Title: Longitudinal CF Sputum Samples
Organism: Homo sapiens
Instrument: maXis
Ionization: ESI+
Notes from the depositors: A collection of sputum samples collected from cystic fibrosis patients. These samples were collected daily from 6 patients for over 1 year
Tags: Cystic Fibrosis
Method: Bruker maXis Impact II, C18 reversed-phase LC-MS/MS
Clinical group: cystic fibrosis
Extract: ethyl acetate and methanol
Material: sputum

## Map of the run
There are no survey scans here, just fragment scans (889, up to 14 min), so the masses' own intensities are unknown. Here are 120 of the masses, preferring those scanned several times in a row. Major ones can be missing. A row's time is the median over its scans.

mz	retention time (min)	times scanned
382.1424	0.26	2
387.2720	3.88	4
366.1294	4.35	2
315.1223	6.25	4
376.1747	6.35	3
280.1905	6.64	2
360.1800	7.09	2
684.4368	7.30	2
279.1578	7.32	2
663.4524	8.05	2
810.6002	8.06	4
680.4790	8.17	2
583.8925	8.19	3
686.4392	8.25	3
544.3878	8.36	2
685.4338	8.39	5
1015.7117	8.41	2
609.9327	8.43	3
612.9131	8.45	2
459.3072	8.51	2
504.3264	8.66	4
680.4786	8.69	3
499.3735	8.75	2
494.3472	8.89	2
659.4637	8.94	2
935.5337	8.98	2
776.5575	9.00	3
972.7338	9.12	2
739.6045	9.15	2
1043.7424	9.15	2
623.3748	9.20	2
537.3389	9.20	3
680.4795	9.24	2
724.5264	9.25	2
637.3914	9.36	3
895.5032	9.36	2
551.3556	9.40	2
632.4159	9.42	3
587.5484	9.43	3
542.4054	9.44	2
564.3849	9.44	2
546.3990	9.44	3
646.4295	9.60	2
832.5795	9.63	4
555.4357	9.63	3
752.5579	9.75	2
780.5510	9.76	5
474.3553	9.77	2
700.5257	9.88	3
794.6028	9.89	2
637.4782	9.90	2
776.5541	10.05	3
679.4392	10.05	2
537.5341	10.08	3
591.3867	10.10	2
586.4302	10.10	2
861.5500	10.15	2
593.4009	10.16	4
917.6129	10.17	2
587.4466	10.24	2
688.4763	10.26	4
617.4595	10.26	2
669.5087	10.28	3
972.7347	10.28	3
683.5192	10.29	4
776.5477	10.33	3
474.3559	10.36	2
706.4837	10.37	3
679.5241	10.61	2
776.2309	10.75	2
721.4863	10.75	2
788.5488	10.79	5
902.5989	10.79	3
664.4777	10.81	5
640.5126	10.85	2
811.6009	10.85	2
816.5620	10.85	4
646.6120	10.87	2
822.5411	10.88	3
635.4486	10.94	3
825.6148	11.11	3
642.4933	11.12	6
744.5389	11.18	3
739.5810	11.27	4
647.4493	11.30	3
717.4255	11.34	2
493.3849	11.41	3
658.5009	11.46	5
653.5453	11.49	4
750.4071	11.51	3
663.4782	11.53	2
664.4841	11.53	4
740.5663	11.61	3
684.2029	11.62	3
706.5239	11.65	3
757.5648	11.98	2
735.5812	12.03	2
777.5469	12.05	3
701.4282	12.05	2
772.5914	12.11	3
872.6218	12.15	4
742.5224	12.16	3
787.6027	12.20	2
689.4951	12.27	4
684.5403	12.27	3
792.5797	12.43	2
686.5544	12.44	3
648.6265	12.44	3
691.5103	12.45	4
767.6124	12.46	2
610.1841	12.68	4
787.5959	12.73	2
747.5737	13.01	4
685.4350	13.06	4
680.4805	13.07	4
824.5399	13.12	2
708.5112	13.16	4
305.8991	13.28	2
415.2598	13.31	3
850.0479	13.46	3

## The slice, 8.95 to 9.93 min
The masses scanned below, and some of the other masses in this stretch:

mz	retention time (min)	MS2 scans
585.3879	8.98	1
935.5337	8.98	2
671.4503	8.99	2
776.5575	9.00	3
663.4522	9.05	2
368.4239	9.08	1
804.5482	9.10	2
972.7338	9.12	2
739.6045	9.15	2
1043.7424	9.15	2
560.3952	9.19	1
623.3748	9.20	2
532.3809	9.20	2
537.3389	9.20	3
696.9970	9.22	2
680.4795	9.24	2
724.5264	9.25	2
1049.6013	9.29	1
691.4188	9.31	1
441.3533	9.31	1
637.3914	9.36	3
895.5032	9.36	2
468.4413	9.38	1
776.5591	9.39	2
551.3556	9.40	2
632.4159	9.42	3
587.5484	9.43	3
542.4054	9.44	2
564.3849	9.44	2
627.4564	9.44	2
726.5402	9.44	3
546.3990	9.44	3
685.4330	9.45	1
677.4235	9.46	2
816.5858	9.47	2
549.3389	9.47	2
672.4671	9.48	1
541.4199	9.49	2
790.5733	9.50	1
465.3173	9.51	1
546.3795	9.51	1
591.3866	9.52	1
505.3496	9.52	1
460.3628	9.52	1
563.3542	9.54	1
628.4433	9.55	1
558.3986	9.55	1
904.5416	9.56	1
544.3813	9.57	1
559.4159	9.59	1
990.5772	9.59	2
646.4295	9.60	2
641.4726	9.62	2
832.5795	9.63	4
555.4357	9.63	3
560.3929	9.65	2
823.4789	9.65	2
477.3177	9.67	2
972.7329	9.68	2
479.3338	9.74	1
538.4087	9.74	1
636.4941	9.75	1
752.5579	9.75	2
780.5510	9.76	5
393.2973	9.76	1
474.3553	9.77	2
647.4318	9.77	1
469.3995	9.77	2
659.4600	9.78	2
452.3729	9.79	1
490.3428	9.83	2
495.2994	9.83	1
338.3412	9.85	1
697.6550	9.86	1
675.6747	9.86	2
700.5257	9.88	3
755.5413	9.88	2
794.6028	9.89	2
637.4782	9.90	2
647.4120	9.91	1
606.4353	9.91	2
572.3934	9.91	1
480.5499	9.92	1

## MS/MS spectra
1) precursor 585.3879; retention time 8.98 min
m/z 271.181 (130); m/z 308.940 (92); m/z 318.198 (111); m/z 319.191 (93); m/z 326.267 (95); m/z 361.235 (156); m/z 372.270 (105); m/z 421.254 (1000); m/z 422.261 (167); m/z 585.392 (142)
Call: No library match. Candidate ion formulas, none certain: C34H53N2O6+, score 0.12.

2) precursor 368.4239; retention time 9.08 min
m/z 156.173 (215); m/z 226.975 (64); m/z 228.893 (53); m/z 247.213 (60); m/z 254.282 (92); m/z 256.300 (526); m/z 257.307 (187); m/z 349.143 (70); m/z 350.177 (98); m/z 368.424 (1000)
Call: Ion formula probably C25H54N+. A better scan would help confirm this.

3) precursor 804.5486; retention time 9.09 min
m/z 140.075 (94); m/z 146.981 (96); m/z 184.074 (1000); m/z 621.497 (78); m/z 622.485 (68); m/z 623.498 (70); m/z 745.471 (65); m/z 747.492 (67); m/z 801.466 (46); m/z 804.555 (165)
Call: Ion C46H79NO8P+, likely [M+H]+ of C46H78NO8P; structure open.
Annotated peaks:
- 747.492 C43H72O8P+ (C3H7N lost)
- 804.555 C46H79NO8P+ precursor

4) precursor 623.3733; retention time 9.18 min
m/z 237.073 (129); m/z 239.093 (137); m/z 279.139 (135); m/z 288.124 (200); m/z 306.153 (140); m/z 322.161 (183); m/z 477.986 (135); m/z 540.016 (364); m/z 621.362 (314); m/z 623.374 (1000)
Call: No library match. No confident formula.

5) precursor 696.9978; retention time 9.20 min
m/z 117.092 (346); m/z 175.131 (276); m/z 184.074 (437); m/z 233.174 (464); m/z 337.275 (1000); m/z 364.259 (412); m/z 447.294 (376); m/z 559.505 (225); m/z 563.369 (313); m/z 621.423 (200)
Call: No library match. No confident formula. Small ions: 117.092 C6H13O2+.

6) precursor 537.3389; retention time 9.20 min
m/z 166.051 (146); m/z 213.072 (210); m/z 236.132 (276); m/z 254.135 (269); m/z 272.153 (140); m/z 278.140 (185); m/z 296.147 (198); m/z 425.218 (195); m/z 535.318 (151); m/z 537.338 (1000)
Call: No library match. No confident formula.

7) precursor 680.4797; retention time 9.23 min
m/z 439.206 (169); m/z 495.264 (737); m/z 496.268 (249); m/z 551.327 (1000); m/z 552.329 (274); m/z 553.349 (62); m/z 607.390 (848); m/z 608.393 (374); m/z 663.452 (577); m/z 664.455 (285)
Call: [M+NH4]+ of C42H63O4P; probably Tris(2,4-di-tert-butylphenyl)phosphate, CC(C)(C)c1ccc(OP(=O)(Oc2ccc(C(C)(C)C)cc2C(C)(C)C)Oc2ccc(C(C)(C)C)cc2C(C)(C)C)c(C(C)(C)C)c1 or a near isomer.
Annotated peaks:
- 439.206 C26H32O4P+
- 495.264 C30H40O4P+
- 551.327 C34H48O4P+
- 607.390 C38H56O4P+ (C4H11N lost)
- 663.452 C42H64O4P+ (NH3 lost)
Candidates for C42H63O4P [M+NH4]+, with the chance of each:
- Tris(2,4-di-tert-butylphenyl)phosphate, CC(C)(C)c1ccc(OP(=O)(Oc2ccc(C(C)(C)C)cc2C(C)(C)C)Oc2ccc(C(C)(C)C)cc2C(C)(C)C)c(C(C)(C)C)c1 40%
- something else 60%

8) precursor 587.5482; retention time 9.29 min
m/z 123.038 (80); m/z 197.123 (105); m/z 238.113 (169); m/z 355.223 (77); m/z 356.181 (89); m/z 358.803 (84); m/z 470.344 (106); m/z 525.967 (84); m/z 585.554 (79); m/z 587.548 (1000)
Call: Ion formula probably C36H72N2NaO2+. Another ion of the same compound would help confirm this.

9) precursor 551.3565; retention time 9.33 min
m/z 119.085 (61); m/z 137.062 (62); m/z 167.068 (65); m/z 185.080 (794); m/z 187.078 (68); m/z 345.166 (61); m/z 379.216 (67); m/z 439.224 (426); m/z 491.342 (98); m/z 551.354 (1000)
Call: Ion C29H52NaO8+, likely [M+Na]+ of C29H52O8; structure open. A better scan would help confirm this.
Annotated peaks:
- 119.085 C9H11+
- 167.068 C7H12NaO3+
- 185.080 C9H13O4+
- 551.354 C29H52NaO8+ precursor

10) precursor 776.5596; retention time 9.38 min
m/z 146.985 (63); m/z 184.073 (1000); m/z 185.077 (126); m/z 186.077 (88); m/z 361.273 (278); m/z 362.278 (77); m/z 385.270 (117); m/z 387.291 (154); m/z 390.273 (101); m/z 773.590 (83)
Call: Ion C45H79NO7P+, likely [M+H]+ of C45H78NO7P; structure open.
Annotated peaks:
- 146.985 C4H4O4P+
- 184.073 C5H15NO4P+
- 361.273 C23H37O3+
- 390.273 C20H41NO4P+

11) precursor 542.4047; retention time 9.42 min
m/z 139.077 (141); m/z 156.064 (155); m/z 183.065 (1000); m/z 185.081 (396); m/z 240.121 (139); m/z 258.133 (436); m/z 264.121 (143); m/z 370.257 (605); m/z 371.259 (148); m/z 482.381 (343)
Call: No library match. No confident formula. Mass differences fit C2H4O2 to 482.381.

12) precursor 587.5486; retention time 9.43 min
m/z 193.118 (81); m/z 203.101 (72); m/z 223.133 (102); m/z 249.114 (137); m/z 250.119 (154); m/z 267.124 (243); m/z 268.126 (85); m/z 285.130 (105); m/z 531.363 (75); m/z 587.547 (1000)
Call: Ion formula probably C36H72N2NaO2+. Another ion of the same compound would help confirm this.

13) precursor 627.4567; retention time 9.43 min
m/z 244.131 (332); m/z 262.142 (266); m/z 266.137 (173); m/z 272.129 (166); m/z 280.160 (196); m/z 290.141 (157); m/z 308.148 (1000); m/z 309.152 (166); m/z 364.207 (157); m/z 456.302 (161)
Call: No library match. Candidate ion formulas, none certain: C34H63N2O8+, score 0.22.

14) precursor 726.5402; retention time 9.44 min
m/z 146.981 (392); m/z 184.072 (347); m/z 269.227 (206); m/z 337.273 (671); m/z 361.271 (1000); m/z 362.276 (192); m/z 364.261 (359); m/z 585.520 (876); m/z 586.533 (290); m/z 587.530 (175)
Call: Ion formula probably C41H77NO7P+.
Annotated peaks:
- 184.072 C5H15NO4P+
- 269.227 C20H29+
- 337.273 C21H37O3+
- 361.271 C23H37O3+
- 585.520 C39H69O3+
- 586.533 C35H73NO3P+

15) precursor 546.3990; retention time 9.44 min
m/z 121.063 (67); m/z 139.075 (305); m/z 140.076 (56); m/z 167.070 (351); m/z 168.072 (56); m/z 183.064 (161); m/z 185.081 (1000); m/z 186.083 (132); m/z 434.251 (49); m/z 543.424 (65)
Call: Appears at about the same time as scan 9, and the two masses fit one molecule, C29H52O8, as [M+Na]+ there and [M+NH4]+ here. That would make the ion C29H56NO8+.
Annotated peaks:
- 121.063 C8H9O+
- 139.075 C8H11O2+
- 167.070 C9H11O3+
- 183.064 C9H11O4+
- 185.081 C9H13O4+

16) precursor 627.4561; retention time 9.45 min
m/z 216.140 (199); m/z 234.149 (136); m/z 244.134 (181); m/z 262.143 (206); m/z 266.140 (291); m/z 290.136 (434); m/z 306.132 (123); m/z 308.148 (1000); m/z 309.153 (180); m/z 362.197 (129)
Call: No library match. Candidate ion formulas, none certain: C34H63N2O8+, score 0.16.

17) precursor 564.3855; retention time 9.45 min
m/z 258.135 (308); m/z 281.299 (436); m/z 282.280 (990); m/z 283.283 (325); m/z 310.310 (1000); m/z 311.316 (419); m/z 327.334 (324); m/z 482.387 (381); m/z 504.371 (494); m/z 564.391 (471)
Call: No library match. No confident formula.

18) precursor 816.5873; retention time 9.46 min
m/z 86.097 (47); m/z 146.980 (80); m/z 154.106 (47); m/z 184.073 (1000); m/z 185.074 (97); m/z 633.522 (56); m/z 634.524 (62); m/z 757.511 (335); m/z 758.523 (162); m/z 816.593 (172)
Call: Ion formula probably C46H84NNaO7P+.
Annotated peaks:
- 86.097 C5H12N+
- 146.980 C2H5NaO4P+
- 634.524 C37H74NNaO3P+
- 757.511 C43H75NaO7P+ (C3H9N lost)
- 816.593 C46H84NNaO7P+ precursor

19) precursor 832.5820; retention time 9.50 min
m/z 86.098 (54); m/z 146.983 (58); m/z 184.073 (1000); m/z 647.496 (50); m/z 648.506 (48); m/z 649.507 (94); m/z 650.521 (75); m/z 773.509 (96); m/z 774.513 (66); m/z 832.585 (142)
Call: Ion C48H83NO8P+, likely [M+H]+ of C48H82NO8P; structure open. Class: Glycerophospholipids.
Annotated peaks:
- 86.098 C5H12N+
- 146.983 C4H4O4P+
- 184.073 C5H15NO4P+
- 648.506 C39H71NO4P+
- 650.521 C39H73NO4P+
- 773.509 C45H74O8P+ (C3H9N lost)
- 832.585 C48H83NO8P+ precursor

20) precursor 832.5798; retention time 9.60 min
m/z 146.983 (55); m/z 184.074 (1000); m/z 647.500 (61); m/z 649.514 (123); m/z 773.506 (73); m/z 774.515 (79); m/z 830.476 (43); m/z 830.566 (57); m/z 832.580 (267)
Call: Ion C48H83NO8P+, likely [M+H]+ of C48H82NO8P; structure open.
Annotated peaks:
- 146.983 C4H4O4P+
- 773.506 C45H74O8P+ (C3H9N lost)
- 832.580 C48H83NO8P+ precursor

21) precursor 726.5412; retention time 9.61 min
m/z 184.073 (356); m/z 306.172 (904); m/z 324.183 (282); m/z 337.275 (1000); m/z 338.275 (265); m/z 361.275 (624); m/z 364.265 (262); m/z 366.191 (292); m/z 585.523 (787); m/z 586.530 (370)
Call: Ion formula probably C41H77NO7P+.
Annotated peaks:
- 184.073 C5H15NO4P+
- 306.172 C17H24NO4+
- 364.265 C25H34NO+
- 585.523 C39H69O3+
- 586.530 C35H73NO3P+

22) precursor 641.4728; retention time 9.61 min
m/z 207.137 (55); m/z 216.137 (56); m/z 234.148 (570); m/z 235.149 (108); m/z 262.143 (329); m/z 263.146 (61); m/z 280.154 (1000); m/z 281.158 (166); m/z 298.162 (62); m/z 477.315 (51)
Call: Ion formula probably C35H65N2O8+.
Annotated peaks:
- 207.137 C13H19O2+
- 216.137 C14H18NO+
- 234.148 C14H20NO2+
- 262.143 C15H20NO3+
- 280.154 C15H22NO4+
- 477.315 C23H45N2O8+

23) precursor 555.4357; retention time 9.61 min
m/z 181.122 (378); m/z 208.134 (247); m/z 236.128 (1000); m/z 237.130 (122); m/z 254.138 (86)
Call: Ion formula probably C31H59N2O6+. Another ion of the same compound would help confirm this.
Annotated peaks:
- 181.122 C11H17O2+
- 208.134 C12H18NO2+
- 236.128 C13H18NO3+
- 254.138 C13H20NO4+

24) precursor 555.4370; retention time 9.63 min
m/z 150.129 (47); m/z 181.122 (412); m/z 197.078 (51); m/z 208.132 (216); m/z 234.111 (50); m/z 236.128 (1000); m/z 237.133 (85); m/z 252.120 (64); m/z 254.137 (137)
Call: Ion formula probably C31H59N2O6+. Another ion of the same compound would help confirm this.
Annotated peaks:
- 181.122 C11H17O2+
- 197.078 C5H13N2O6+
- 208.132 C12H18NO2+
- 234.111 C13H16NO3+
- 236.128 C13H18NO3+
- 254.137 C13H20NO4+

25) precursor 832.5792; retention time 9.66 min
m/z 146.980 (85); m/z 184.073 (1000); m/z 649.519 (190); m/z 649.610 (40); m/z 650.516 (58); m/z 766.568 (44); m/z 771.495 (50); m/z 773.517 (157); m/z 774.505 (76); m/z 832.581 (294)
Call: Ion formula probably C46H84NNaO8P+. Class: Glycerophospholipids.
Annotated peaks:
- 774.505 C42H74NNaO8P+ (C4H10 lost)
- 832.581 C46H84NNaO8P+ precursor

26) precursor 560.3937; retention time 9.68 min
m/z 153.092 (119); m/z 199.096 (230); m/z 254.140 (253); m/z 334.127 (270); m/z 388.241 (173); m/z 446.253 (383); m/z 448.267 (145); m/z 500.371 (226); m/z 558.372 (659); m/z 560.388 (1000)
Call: Ion formula probably C31H55NNaO6+. A better scan would help confirm this.
Annotated peaks:
- 199.096 C10H15O4+
- 254.140 C13H20NO4+
- 334.127 C15H21NNaO6+
- 446.253 C23H37NNaO6+
- 448.267 C23H39NNaO6+
- 560.388 C31H55NNaO6+ precursor

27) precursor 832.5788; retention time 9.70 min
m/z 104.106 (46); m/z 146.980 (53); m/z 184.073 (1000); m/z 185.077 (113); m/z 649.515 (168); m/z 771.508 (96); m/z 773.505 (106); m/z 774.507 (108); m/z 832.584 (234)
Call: Ion formula probably C46H84NNaO8P+.
Annotated peaks:
- 104.106 C5H14NO+
- 146.980 C2H5NaO4P+
- 773.505 C43H75NaO8P+ (C3H9N lost)
- 774.507 C42H74NNaO8P+ (C4H10 lost)
- 832.584 C46H84NNaO8P+ precursor

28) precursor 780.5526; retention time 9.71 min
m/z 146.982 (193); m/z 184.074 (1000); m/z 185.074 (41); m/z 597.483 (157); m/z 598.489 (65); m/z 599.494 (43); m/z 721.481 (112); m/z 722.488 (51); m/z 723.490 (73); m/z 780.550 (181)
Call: Ion formula probably C42H80NNaO8P+.
Annotated peaks:
- 146.982 C2H5NaO4P+
- 721.481 C39H71NaO8P+ (C3H9N lost)
- 723.490 C39H73NaO8P+ (C3H7N lost)
- 780.550 C42H80NNaO8P+ precursor

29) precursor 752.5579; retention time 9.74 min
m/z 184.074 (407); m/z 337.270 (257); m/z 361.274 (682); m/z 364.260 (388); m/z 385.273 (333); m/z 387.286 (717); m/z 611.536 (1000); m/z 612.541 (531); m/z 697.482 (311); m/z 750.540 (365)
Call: Ion formula probably C43H79NO7P+.
Annotated peaks:
- 337.270 C21H37O3+
- 361.274 C23H37O3+
- 387.286 C25H39O3+
- 611.536 C41H71O3+
- 612.541 C37H75NO3P+

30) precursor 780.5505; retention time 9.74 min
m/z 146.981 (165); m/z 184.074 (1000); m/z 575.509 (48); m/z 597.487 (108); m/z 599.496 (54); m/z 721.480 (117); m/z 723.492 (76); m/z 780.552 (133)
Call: Ion formula probably C42H80NNaO8P+.
Annotated peaks:
- 146.981 C2H5NaO4P+
- 721.480 C39H71NaO8P+ (C3H9N lost)
- 723.492 C39H73NaO8P+ (C3H7N lost)
- 780.552 C42H80NNaO8P+ precursor

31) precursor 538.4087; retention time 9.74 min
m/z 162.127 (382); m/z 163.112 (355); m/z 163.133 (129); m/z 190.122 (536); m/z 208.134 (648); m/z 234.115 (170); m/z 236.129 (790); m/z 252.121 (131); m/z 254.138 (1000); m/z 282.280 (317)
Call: Ion formula probably C31H56NO6+.
Annotated peaks:
- 162.127 C11H16N+
- 163.112 C11H15O+
- 190.122 C12H16NO+
- 208.134 C12H18NO2+
- 236.129 C13H18NO3+
- 252.121 C13H18NO4+
- 254.138 C13H20NO4+
- 282.280 C18H36NO+
Candidates for C31H55NO6 [M+H]+, with the chance of each:
- Malyngamide E, CCCCCCCC(C)CC(CC=CCCC(=O)NC(COC)C(O)C1=CC(C)C(O)C(C)(C)C1=O)OC 14%
- CCCCCCCC(C)CC(CC=CCCC(=O)NCC(O)(COC)C1=CC(C)C(O)C(C)(C)C1=O)OC 6%
- something else 80%

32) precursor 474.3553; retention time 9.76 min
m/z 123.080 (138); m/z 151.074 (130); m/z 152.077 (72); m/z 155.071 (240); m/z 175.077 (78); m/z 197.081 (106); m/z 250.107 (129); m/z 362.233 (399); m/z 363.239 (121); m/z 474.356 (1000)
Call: Ion formula probably C29H48NO4+. A better scan would help confirm this.
Annotated peaks:
- 123.080 C8H11O+
- 151.074 C9H11O2+
- 155.071 C8H11O3+
- 197.081 C10H13O4+
- 250.107 C13H16NO4+
- 362.233 C21H32NO4+
- 474.356 C29H48NO4+ precursor

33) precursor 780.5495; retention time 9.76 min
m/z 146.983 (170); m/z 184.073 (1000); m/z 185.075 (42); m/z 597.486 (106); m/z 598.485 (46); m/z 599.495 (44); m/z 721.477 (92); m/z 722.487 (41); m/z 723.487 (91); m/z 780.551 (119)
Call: Ion formula probably C42H80NNaO8P+. Class: Glycerophospholipids.
Annotated peaks:
- 721.477 C39H71NaO8P+ (C3H9N lost)
- 723.487 C39H73NaO8P+ (C3H7N lost)
- 780.551 C42H80NNaO8P+ precursor

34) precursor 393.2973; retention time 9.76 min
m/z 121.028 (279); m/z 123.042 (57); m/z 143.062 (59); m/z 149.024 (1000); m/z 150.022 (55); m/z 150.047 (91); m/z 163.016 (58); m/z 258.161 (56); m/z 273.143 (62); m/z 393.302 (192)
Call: Ion formula probably C22H42NaO4+. A better scan would help confirm this.

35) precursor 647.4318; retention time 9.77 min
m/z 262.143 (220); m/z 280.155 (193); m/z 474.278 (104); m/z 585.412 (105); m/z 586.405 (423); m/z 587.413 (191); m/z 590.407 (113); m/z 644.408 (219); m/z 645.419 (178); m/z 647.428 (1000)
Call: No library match. No confident formula. Mass differences fit C2H4O2 to 587.413.

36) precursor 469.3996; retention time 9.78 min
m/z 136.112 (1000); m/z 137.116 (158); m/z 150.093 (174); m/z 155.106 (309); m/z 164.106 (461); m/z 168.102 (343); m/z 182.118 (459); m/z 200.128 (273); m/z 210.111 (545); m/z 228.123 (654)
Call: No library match. Candidate ion formulas, none certain: C27H53N2O4+, score 0.70. If right, neutral C27H52N2O4, [M+H]+. Assuming C27H53N2O4+: fragment formulas: 228.123 C11H18NO4+, 210.111 C11H16NO3+, 200.128 C10H18NO3+, 182.118 C10H16NO2+, 168.102 C9H14NO2+, 164.106 C10H14NO+, 155.106 C9H15O2+, 136.112 C9H14N+.

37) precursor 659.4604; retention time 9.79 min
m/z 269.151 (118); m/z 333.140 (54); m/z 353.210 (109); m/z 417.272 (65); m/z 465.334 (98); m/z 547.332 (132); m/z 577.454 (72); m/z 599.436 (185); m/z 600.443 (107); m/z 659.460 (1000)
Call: Ion C36H64N2NaO7+, likely [M+Na]+ of C36H64N2O7; structure open.
Annotated peaks:
- 547.332 C28H48N2NaO7+
- 599.436 C34H60N2NaO5+ (C2H4O2 lost)
- 659.460 C36H64N2NaO7+ precursor

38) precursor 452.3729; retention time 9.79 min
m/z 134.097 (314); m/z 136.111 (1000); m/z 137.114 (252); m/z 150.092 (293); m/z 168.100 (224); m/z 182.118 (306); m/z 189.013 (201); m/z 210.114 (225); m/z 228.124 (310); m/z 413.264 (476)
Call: Ion formula probably C27H50NO4+.
Annotated peaks:
- 134.097 C9H12N+
- 136.111 C9H14N+
- 150.092 C9H12NO+
- 168.100 C9H14NO2+
- 182.118 C10H16NO2+
- 228.124 C11H18NO4+

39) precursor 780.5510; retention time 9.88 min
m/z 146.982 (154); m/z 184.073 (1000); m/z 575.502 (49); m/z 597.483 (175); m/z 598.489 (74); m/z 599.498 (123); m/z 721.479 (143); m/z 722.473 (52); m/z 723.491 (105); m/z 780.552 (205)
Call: Ion formula probably C42H80NNaO8P+.
Annotated peaks:
- 146.982 C2H5NaO4P+
- 721.479 C39H71NaO8P+ (C3H9N lost)
- 722.473 C38H70NNaO8P+ (C4H10 lost)
- 723.491 C39H73NaO8P+ (C3H7N lost)
- 780.552 C42H80NNaO8P+ precursor

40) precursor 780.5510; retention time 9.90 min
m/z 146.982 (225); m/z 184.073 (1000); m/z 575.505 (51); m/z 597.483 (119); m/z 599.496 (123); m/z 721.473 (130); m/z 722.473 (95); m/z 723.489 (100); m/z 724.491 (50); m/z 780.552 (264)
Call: Ion formula probably C42H80NNaO8P+.
Annotated peaks:
- 575.505 C37H67O4+
- 721.473 C39H71NaO8P+ (C3H9N lost)
- 722.473 C38H70NNaO8P+ (C4H10 lost)
- 723.489 C39H73NaO8P+ (C3H7N lost)
- 724.491 C38H72NNaO8P+ (C4H8 lost)
- 780.552 C42H80NNaO8P+ precursor

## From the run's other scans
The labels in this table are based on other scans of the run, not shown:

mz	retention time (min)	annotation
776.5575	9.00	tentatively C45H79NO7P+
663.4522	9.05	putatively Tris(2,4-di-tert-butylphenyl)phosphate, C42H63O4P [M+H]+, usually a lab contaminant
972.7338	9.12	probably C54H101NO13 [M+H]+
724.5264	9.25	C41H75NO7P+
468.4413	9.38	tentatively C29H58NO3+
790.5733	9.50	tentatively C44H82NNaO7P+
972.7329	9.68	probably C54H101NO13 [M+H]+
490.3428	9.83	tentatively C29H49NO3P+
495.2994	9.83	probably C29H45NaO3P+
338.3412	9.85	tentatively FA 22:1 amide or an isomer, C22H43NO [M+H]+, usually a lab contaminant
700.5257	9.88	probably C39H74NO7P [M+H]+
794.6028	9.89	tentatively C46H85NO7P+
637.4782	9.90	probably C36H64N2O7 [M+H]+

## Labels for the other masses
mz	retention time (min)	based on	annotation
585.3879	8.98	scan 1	unknown
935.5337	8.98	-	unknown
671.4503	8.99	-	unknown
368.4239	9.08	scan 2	tentatively C25H54N+
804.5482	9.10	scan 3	probably C46H78NO8P [M+H]+
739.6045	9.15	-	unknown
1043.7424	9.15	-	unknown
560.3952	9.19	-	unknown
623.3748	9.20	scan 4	unknown
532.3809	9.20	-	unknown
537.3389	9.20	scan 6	unknown
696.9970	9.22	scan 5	unknown
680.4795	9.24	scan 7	likely Tris(2,4-di-tert-butylphenyl)phosphate or an isomer, C42H63O4P [M+NH4]+, usually a lab contaminant
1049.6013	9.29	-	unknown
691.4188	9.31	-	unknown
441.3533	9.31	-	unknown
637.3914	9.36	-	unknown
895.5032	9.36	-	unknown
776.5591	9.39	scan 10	probably C45H78NO7P [M+H]+
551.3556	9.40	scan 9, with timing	probably [M+Na]+ of the molecule that gives 546.3990 (C29H52O8)
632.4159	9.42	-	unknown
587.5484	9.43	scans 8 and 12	tentatively C36H72N2NaO2+
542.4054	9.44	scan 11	unknown
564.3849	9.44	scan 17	unknown
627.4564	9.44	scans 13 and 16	unknown
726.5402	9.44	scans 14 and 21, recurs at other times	tentatively C41H77NO7P+ (perhaps background, or a peak's tail)
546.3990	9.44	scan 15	probably C29H52O8 [M+NH4]+
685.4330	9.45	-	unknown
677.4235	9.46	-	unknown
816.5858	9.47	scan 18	tentatively C46H84NNaO7P+
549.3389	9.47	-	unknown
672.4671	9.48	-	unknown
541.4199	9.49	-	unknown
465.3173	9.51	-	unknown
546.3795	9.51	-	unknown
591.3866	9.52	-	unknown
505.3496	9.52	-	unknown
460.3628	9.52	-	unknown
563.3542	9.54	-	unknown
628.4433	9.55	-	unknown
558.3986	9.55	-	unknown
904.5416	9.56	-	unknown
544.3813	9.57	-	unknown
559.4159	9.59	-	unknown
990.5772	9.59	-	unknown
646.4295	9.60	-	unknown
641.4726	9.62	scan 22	tentatively C35H65N2O8+
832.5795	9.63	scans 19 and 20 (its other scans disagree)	probably C48H82NO8P [M+H]+
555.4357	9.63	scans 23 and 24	tentatively C31H59N2O6+
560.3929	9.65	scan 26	tentatively C31H55NNaO6+
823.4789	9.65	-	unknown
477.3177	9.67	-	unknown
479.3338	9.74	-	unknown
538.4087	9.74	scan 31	tentatively C31H56NO6+
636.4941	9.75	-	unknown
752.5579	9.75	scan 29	tentatively C43H79NO7P+
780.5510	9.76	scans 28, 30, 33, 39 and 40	tentatively C42H80NNaO8P+
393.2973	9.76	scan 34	tentatively C22H42NaO4+
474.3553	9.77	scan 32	tentatively C29H48NO4+
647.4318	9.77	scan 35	unknown
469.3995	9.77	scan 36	unknown
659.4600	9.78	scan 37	probably C36H64N2O7 [M+Na]+
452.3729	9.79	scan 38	tentatively C27H50NO4+
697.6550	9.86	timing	probably [2M+Na]+ of the molecule that gives 338.3412 (tentatively FA 22:1 amide or an isomer), usually a lab contaminant
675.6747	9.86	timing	probably [2M+H]+ of the molecule that gives 338.3412 (tentatively FA 22:1 amide or an isomer), usually a lab contaminant
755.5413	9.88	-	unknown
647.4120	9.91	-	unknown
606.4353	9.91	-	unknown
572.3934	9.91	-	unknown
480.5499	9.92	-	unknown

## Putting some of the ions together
- At 9.44 min, 2 masses probably come from one molecule, C29H52O8: 546.3990 [M+NH4]+ and 551.3556 [M+Na]+.
- At 9.85 min, 3 masses probably come from one molecule, tentatively FA 22:1 amide or an isomer (C22H43NO), usually a lab contaminant: 338.3412 [M+H]+, 675.6747 [2M+H]+ and 697.6550 [2M+Na]+.